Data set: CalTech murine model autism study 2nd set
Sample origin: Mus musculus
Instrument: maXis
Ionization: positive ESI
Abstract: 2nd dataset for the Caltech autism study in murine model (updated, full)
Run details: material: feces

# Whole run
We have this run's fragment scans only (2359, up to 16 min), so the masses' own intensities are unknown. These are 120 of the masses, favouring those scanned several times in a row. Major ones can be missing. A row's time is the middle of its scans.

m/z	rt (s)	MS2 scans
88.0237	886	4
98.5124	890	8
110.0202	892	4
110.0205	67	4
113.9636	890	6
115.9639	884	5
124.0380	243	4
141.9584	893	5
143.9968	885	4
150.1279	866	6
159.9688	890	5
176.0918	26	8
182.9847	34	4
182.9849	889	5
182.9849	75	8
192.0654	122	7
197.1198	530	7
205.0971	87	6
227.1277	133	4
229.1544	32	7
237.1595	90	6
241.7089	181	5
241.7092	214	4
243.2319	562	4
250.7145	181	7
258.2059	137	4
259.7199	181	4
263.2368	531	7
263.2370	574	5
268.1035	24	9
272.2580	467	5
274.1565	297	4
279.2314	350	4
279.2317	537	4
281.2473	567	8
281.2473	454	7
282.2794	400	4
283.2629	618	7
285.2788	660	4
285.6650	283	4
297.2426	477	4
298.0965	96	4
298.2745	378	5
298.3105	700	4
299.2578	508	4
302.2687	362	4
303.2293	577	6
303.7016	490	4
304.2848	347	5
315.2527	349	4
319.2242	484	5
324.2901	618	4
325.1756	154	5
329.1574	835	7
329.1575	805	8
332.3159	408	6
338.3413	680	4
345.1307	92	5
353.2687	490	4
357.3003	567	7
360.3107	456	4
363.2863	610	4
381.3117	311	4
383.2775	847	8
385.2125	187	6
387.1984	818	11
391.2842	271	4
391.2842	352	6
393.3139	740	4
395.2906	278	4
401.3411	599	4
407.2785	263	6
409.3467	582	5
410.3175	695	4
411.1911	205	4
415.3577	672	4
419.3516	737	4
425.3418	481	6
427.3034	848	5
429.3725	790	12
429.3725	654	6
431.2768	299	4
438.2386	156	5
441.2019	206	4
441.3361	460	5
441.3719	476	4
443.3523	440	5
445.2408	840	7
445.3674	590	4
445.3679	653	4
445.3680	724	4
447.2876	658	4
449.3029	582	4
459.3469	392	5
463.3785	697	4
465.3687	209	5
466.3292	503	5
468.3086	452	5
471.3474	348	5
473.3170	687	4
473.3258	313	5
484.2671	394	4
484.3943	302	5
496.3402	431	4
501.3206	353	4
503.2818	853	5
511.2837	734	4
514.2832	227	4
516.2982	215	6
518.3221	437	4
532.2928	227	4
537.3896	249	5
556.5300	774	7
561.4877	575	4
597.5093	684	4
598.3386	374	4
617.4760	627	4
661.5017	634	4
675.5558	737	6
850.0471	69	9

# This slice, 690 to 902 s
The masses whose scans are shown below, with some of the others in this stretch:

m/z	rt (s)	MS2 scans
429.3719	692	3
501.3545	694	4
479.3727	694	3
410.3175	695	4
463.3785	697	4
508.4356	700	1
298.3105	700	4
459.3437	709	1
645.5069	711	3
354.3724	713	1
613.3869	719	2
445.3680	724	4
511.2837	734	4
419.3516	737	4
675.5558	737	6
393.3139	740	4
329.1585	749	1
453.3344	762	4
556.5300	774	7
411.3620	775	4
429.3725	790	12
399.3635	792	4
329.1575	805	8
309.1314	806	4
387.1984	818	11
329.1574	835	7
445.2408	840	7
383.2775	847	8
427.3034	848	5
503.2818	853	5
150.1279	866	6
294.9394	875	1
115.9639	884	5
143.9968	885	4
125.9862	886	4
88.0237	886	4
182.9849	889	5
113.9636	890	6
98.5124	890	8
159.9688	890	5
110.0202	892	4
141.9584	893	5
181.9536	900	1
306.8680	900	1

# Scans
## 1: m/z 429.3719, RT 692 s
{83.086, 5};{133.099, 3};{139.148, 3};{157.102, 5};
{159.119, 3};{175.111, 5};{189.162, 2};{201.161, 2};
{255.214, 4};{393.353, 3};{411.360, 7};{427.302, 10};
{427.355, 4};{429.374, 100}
Tentative composition C29H49O2+.

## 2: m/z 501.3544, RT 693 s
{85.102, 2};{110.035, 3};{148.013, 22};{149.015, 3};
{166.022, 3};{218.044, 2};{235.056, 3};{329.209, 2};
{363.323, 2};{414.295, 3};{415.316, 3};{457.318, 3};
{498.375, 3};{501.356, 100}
Tentative composition C29H50NaO5+. This ion alone may not settle the call.
Peak assignments: 85.102 C6H13+; 148.013 C6H5NaO3+•; 329.209 C19H30NaO3+; 363.323 C22H44NaO2+; 501.356 C29H50NaO5+ (precursor)

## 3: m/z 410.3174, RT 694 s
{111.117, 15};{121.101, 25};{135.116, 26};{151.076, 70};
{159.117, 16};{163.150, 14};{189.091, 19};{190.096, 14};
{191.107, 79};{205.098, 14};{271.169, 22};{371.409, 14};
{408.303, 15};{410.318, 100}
Fragments with one fitting formula: 159.117 C12H15+, 151.076 C9H11O2+, 135.116 C10H15+, 121.101 C9H13+, 111.117 C8H15+.

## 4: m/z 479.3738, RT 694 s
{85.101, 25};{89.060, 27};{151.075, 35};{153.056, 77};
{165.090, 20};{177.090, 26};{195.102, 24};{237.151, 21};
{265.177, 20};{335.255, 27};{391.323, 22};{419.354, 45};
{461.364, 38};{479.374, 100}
Tentative composition C29H51O5+. A better scan would help confirm this.

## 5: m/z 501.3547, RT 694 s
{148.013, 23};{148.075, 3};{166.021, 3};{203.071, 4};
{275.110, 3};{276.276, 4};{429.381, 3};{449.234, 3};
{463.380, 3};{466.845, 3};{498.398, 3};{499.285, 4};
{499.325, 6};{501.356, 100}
Tentative composition C29H50NaO5+. This ion alone may not settle the call.

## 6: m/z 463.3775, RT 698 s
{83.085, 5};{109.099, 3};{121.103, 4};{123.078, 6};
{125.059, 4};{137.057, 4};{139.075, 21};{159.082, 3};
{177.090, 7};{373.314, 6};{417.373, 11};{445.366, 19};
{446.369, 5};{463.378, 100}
Composition C29H51O4+; not identified further.

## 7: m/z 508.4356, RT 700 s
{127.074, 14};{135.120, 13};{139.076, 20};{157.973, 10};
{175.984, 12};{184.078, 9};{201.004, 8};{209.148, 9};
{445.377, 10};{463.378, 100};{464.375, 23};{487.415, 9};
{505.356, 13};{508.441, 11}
Tentative composition C31H58NO4+.
Peak assignments: 139.076 C8H11O2+; 463.378 C29H51O4+ (loss of C2H7N); 464.375 C28H50NO4+ (loss of C3H8); 508.441 C31H58NO4+ (precursor)

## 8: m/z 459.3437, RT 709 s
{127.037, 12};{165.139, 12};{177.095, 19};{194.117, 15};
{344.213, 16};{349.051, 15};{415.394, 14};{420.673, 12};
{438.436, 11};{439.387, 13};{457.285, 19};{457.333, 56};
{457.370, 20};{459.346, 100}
Fragments with one fitting formula: 165.139 C10H17N2+.

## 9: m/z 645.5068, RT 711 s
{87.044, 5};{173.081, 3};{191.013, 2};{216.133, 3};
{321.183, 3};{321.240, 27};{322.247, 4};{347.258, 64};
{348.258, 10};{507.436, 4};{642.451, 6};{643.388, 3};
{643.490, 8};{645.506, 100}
Tentative composition C38H70NaO6+.
Peak assignments: 87.044 C4H7O2+; 173.081 C8H13O4+; 321.240 C18H34NaO3+; 347.258 C22H35O3+; 645.506 C38H70NaO6+ (precursor)
Structure candidates for C38H70O6 [M+Na]+, most likely first: CCCCCCCCC1OC1CCCCCCCC(=O)OCCOC(=O)CCCCCCCC1OC1CCCCCCCC, p=16%; CCCCCCC(O)CC=CCCCCCCCC(=O)OCCOC(=O)CCCCCCCC=CCC(O)CCCCCC, p=14%; not listed, p=70%

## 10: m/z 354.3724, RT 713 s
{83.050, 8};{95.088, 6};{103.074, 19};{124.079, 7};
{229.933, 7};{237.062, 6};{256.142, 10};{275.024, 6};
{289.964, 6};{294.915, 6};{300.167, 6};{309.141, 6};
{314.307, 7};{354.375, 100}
Tentative composition C23H48NO+. A better scan would help confirm this.

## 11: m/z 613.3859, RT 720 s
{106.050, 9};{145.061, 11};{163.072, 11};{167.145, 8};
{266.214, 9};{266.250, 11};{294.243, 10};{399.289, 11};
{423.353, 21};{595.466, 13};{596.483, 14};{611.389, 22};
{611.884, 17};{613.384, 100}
Fragments with one fitting formula: 106.050 C3H8NO3+.

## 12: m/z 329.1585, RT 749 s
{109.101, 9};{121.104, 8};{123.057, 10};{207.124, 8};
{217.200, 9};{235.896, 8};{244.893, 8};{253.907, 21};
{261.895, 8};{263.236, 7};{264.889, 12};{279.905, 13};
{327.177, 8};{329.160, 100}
Tentative composition C16H25O7+. The call may need more than this one scan.

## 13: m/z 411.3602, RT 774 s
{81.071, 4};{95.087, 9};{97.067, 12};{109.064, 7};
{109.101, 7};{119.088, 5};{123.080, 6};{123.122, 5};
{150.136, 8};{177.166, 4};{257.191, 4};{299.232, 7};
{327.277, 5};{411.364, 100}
Tentative composition C29H47O+. A better scan would help confirm this.

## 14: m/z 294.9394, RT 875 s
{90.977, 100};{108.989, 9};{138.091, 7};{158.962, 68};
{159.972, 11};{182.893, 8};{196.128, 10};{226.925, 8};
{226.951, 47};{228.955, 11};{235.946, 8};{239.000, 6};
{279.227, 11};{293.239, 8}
Likely salt cluster ion.

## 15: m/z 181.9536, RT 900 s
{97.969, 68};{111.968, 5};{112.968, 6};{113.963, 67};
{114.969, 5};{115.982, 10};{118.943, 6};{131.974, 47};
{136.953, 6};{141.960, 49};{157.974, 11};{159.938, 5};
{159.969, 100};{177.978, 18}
Likely inorganic or metal-containing ion.

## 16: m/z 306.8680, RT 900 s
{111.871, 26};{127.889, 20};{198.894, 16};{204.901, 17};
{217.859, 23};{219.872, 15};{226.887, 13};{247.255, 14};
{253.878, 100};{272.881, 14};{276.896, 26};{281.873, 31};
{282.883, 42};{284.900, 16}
Likely inorganic or metal-containing ion.

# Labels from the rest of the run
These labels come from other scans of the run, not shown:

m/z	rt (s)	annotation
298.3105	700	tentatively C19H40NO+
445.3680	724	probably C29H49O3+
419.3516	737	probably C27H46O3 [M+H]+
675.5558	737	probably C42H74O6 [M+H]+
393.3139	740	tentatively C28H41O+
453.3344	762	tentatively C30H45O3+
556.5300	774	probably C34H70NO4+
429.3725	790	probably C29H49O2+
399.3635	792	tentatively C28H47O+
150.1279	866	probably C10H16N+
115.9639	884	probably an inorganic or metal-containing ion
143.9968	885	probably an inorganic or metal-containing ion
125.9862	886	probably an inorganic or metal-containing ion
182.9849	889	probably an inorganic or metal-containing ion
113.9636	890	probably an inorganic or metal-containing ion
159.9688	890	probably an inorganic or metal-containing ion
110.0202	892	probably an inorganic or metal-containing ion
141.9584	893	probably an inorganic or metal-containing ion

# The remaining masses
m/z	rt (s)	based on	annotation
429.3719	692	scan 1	tentatively C29H49O2+
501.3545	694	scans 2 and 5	tentatively C29H50NaO5+
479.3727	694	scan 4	tentatively C29H51O5+
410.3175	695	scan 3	not assigned
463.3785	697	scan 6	probably C29H51O4+
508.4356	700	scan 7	tentatively C31H58NO4+
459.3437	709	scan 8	not assigned
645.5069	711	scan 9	tentatively C38H70NaO6+
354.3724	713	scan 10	tentatively C23H48NO+
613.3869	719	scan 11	not assigned
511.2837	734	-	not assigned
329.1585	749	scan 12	tentatively C16H25O7+
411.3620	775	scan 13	tentatively C29H47O+
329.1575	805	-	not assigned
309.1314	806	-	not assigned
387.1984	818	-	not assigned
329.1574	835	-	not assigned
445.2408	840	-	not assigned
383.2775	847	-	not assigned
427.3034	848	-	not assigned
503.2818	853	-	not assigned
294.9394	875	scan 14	probably a salt cluster ion
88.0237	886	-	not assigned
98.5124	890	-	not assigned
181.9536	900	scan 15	probably an inorganic or metal-containing ion
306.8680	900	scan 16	probably an inorganic or metal-containing ion